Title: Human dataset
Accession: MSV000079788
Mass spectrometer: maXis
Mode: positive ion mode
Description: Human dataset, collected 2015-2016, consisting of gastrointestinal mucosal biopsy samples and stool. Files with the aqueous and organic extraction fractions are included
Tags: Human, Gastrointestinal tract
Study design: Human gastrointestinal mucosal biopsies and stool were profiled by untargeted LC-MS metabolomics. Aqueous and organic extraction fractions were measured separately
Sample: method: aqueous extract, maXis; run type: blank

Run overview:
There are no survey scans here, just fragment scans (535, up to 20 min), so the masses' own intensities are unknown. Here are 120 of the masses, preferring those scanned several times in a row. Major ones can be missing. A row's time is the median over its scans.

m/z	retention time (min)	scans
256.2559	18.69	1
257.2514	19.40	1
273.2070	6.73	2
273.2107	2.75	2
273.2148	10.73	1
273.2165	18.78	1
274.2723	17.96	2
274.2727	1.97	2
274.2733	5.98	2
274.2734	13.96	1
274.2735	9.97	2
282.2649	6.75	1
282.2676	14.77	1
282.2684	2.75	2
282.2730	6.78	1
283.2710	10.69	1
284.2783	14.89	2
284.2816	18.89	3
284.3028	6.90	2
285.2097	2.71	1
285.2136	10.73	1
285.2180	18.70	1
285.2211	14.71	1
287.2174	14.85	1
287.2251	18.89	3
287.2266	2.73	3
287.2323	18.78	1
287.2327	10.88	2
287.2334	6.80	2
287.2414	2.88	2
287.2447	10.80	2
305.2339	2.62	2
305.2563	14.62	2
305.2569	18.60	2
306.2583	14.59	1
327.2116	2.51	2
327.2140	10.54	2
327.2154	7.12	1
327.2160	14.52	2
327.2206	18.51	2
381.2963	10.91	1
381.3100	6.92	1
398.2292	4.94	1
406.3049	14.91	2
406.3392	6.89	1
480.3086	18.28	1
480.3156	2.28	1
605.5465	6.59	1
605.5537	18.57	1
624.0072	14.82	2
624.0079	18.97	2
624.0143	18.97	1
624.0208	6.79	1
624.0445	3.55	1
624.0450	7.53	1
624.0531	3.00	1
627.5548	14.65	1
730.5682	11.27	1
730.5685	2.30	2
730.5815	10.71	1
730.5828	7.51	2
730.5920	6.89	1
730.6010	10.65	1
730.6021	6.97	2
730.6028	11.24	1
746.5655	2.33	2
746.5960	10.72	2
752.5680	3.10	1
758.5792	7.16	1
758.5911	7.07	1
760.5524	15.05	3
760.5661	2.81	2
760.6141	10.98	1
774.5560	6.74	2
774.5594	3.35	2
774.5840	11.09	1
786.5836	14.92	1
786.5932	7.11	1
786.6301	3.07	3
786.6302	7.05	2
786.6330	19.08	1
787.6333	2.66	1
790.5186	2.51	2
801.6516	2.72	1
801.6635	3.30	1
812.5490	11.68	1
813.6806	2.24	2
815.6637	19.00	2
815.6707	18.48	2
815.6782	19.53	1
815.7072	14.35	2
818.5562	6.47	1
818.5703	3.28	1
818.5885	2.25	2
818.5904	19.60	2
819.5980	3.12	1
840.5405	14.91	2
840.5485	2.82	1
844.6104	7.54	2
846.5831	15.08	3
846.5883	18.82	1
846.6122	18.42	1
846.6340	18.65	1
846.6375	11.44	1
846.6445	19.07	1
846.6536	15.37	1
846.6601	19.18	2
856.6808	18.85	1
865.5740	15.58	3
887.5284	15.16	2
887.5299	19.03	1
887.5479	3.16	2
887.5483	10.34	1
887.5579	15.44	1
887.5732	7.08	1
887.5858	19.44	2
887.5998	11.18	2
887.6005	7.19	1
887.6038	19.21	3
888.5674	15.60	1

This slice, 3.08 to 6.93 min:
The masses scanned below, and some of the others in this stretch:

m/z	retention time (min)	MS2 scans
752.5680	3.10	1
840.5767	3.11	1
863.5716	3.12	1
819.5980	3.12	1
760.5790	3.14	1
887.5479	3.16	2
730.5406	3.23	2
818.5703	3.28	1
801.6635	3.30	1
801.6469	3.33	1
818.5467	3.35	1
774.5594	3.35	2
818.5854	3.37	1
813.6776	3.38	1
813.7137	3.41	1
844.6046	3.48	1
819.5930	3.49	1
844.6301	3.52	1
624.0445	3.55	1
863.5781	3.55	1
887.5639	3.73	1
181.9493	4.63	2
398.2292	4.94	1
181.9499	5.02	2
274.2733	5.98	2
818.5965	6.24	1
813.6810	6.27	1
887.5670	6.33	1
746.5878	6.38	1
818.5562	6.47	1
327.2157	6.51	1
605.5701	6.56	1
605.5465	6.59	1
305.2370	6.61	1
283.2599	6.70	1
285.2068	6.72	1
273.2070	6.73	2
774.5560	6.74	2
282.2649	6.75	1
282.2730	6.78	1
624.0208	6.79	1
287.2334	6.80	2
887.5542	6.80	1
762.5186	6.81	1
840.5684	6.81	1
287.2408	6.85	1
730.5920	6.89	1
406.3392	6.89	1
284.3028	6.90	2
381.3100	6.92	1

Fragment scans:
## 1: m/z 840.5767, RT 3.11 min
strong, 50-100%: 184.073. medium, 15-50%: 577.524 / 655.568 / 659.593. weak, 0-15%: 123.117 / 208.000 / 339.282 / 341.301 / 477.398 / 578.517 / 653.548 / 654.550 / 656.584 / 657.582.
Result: Probably PS 40:4, C46H82NO10P, as [M+H]+.
Peaks: 659.593 C43H79O4+; 657.582 C43H77O4+; 655.568 C43H75O4+; 341.301 C21H41O3+; 208.000 C5H7NO6P+; 184.073 C5H15NO4P+; 123.117 C9H15+

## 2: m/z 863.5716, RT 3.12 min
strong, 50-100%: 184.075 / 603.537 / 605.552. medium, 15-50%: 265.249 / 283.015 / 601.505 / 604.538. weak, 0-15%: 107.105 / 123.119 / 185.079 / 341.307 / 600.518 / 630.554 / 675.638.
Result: No confident formula. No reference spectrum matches.

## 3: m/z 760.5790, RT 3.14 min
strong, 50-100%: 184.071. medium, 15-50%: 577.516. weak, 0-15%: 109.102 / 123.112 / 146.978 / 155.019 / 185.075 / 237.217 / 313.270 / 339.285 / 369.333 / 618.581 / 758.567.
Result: Probably PC 34:1, C42H82NO8P, as [M+H]+.
Peaks: 618.581 C40H76NO3+; 577.516 C37H69O4+; 369.333 C23H45O3+; 184.071 C5H15NO4P+

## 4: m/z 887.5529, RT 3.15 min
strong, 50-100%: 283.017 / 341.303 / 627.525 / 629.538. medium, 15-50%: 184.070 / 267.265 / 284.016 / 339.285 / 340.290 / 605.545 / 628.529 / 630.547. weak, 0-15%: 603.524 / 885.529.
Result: No confident formula. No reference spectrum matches.

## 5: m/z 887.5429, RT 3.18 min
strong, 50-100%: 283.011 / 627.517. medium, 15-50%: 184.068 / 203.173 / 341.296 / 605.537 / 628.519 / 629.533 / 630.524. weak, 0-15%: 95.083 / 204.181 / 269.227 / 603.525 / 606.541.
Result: No confident formula. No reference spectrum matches.

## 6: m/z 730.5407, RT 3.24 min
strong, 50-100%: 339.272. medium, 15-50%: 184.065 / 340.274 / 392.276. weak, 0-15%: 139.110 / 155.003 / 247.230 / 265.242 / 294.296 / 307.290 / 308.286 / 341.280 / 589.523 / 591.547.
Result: Losses from the precursor: C2H8NO4P to 589.523. No confident formula. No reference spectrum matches.

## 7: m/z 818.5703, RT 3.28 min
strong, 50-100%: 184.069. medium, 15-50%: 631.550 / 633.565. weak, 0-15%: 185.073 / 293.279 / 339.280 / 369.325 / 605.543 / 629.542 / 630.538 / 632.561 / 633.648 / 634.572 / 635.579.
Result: Tentative composition C47H81NO8P+.

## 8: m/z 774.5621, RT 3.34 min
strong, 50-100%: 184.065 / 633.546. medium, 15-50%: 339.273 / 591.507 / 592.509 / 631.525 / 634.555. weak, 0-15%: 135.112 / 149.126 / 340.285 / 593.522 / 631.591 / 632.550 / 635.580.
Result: Tentative composition C42H81NO9P+.
Peaks: 633.546 C40H73O5+; 631.525 C40H71O5+; 340.285 C20H38NO3+

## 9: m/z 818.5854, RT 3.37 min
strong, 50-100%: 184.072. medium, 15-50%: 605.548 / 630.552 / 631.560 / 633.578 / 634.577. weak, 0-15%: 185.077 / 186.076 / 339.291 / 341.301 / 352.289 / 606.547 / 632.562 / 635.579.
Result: [M+H]+ of PS 38:1, C44H84NO10P (rule-based lipid annotation).
Peaks: 634.577 C40H76NO4+; 633.578 C41H77O4+; 630.552 C37H77NO4P+; 606.547 C38H72NO4+; 605.548 C39H73O4+

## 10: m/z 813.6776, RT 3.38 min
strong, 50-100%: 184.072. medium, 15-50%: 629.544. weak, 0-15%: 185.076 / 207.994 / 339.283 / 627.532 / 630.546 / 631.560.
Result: Lipid: SM 42:2;O2 (C47H93N2O6P, [M+H]+). Only the total of carbons and double bonds is known.
Peaks: 184.072 C5H15NO4P+

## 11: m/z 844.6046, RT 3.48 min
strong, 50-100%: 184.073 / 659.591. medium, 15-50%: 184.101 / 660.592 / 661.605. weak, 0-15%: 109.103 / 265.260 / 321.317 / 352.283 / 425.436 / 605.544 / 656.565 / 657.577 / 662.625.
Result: [M+H]+ of PS 40:2, C46H86NO10P (rule-based lipid annotation). Sum composition; the individual chains are not resolved.
Peaks: 657.577 C43H77O4+; 425.436 C28H57O2+; 352.283 C21H38NO3+

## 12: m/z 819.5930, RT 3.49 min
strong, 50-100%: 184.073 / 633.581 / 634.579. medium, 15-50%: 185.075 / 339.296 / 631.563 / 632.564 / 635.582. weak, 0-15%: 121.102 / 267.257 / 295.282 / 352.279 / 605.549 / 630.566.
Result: Tentatively the lipid PS 38:1 (C44H84NO10P, [M+H]+). The selected precursor is its M+1 isotope peak.

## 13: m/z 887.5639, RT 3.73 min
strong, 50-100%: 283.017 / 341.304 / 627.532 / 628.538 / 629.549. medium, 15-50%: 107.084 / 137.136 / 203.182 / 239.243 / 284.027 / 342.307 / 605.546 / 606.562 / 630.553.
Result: Probably PI 38:4, C47H83O13P, as [M+H]+.
Peaks: 629.549 C41H73O4+; 627.532 C41H71O4+; 605.546 C39H73O4+; 341.304 C21H41O3+; 283.017 C15H8O4P+; 107.084 C8H11+

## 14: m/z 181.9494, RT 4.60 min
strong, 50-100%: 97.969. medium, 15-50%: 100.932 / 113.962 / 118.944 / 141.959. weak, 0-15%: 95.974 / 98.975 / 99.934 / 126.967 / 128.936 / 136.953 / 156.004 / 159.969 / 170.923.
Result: Likely inorganic or metal-containing ion.

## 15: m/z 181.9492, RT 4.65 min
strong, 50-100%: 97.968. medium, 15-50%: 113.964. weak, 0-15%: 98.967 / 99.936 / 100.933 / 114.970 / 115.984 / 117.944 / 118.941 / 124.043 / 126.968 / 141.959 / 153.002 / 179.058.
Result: Likely inorganic or metal-containing ion.

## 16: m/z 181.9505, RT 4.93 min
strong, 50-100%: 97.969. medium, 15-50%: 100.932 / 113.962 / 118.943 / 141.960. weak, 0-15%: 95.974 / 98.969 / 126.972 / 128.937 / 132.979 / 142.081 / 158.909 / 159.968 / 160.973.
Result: Likely inorganic or metal-containing ion.

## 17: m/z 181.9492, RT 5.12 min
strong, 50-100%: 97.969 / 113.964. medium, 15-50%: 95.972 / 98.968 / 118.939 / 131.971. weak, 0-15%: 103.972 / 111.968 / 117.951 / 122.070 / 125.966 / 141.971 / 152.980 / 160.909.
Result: Likely inorganic or metal-containing ion.

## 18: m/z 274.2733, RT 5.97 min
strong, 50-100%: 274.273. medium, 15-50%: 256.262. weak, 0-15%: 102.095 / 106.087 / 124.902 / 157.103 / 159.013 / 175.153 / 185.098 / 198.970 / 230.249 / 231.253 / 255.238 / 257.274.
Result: The ion is C16H36NO2+.

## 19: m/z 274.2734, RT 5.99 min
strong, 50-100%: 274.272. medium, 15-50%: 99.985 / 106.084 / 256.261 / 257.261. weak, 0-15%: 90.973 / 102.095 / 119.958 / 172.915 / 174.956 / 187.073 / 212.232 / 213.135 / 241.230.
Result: Tentative composition C16H36NO2+. Some main peaks are unassigned, so the spectrum may be mixed.

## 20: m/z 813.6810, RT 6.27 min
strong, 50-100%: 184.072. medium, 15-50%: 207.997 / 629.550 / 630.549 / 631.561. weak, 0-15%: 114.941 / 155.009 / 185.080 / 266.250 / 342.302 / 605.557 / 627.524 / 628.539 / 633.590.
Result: SM 42:2;O2, C47H93N2O6P, [M+H]+; sphingomyelin by its class-specific fragments. Only the total of carbons and double bonds is known.
Peaks: 628.539 C37H75NO4P+; 184.072 C5H15NO4P+

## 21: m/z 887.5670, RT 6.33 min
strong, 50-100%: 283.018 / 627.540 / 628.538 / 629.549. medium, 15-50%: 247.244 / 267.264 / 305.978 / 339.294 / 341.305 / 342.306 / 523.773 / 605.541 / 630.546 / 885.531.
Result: Tentatively the lipid PI 36:1 (C45H85O13P, [M+Na]+). A better scan would help confirm this.
Peaks: 627.540 C36H77NaO4P+; 341.305 C21H41O3+; 283.018 C6H13NaO9P+

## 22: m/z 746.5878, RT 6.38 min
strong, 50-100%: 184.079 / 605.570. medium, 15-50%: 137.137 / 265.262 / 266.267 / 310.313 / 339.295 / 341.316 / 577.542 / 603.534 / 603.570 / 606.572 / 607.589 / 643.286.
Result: Losses from the precursor: C2H8NO4P to 605.570. No confident formula. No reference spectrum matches.

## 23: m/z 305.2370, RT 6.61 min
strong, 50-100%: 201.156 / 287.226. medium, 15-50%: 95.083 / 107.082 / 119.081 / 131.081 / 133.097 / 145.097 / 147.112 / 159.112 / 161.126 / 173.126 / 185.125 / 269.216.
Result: Losses from the precursor: H2O to 287.226, 2 H2O to 269.216. No confident formula. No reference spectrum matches.

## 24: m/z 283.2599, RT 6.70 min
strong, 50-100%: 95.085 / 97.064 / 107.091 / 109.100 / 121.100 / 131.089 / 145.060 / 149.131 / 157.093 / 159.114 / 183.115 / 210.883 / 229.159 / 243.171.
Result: Tentative composition C18H35O2+. A better scan would help confirm this. Some main peaks are unassigned, so the spectrum may be mixed.

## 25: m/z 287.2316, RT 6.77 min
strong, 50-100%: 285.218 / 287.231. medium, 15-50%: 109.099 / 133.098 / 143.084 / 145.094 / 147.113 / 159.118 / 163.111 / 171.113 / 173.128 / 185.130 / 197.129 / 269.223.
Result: Losses from the precursor: H2O to 269.223. Ranked ion formulas (unconfirmed): C15H31N2O3+ 0.45. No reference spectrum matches.

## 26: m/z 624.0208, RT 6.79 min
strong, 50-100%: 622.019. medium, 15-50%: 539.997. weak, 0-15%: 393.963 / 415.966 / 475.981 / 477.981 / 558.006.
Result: Likely inorganic or metal-containing ion.

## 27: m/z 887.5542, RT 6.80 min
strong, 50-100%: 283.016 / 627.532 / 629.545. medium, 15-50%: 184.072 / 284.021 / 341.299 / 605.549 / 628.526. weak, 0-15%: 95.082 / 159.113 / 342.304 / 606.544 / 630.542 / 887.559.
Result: No confident formula. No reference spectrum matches.

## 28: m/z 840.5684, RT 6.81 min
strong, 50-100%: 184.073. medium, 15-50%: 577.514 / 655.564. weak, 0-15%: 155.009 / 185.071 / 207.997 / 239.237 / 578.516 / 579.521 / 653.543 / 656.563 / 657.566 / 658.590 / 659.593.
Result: C46H83NO10P+; most likely C46H82NO10P as [M+H]+. No structure assigned. Class: Glycerophospholipids.
Peaks: 659.593 C43H79O4+; 657.566 C39H77O7+; 656.563 C42H74NO4+; 655.564 C43H75O4+; 239.237 C16H31O+; 184.073 C5H15NO4P+; 155.009 C3H8O5P+

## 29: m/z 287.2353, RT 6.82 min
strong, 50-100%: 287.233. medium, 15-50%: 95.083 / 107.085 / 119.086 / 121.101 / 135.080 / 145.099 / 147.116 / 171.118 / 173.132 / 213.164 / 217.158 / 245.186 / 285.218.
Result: Ranked ion formulas (unconfirmed): C20H31O+ 0.63. Under C20H31O+: peaks explained: 217.158 C15H21O+, 213.164 C16H21+, 173.132 C13H17+, 147.116 C11H15+, 145.099 C11H13+, 135.080 C9H11O+, 121.101 C9H13+, 119.086 C9H11+, 107.085 C8H11+. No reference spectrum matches.

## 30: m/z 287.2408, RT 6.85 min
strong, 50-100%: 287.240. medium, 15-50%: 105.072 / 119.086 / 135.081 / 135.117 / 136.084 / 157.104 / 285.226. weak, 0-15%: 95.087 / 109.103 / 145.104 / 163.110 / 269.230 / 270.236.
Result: Losses from the precursor: H2O to 269.230. Ranked ion formulas (unconfirmed): C17H35OS+ 0.12. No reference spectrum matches.

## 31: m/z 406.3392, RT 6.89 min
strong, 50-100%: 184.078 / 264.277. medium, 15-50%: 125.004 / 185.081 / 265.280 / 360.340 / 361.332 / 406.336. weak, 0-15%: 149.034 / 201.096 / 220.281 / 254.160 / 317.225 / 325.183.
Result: No confident formula. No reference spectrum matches.

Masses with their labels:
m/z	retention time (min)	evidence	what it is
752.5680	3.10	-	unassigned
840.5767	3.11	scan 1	likely PS 40:4, C46H82NO10P [M+H]+
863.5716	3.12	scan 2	unassigned
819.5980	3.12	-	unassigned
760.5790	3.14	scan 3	likely PC 34:1, C42H82NO8P [M+H]+
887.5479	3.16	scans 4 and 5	unassigned
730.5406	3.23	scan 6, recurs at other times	unassigned (perhaps background, or a peak's tail)
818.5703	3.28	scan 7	tentatively C47H81NO8P+
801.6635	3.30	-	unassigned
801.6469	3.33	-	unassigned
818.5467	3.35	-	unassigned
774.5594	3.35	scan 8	tentatively C42H81NO9P+
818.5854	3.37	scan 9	PS 38:1, C44H84NO10P [M+H]+
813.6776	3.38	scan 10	SM 42:2;O2, C47H93N2O6P [M+H]+
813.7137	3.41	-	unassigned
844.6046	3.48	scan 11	PS 40:2, C46H86NO10P [M+H]+
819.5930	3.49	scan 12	perhaps an isotope peak of C44H85NO10P+
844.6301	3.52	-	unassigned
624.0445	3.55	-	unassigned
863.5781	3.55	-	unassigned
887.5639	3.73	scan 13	likely PI 38:4, C47H83O13P [M+H]+
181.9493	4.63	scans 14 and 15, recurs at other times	probably an inorganic or metal-containing ion (perhaps background, or a peak's tail)
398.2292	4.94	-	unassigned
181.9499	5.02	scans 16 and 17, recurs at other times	probably an inorganic or metal-containing ion (perhaps background, or a peak's tail)
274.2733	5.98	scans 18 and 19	probably C16H36NO2+
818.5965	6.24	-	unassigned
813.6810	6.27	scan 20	SM 42:2;O2, C47H93N2O6P [M+H]+
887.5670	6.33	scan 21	tentatively PI 36:1, C45H85O13P [M+Na]+
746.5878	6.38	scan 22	unassigned
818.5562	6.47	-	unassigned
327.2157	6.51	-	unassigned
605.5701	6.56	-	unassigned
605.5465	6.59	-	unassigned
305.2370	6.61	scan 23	unassigned
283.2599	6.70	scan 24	tentatively C18H35O2+ (the spectrum may be mixed)
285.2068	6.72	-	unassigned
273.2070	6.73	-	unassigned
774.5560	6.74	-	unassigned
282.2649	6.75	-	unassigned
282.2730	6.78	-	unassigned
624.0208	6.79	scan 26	probably an inorganic or metal-containing ion
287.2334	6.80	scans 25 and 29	unassigned
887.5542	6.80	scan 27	unassigned
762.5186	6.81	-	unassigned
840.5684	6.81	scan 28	probably C46H82NO10P [M+H]+
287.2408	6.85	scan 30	unassigned
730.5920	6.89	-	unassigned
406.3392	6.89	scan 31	unassigned
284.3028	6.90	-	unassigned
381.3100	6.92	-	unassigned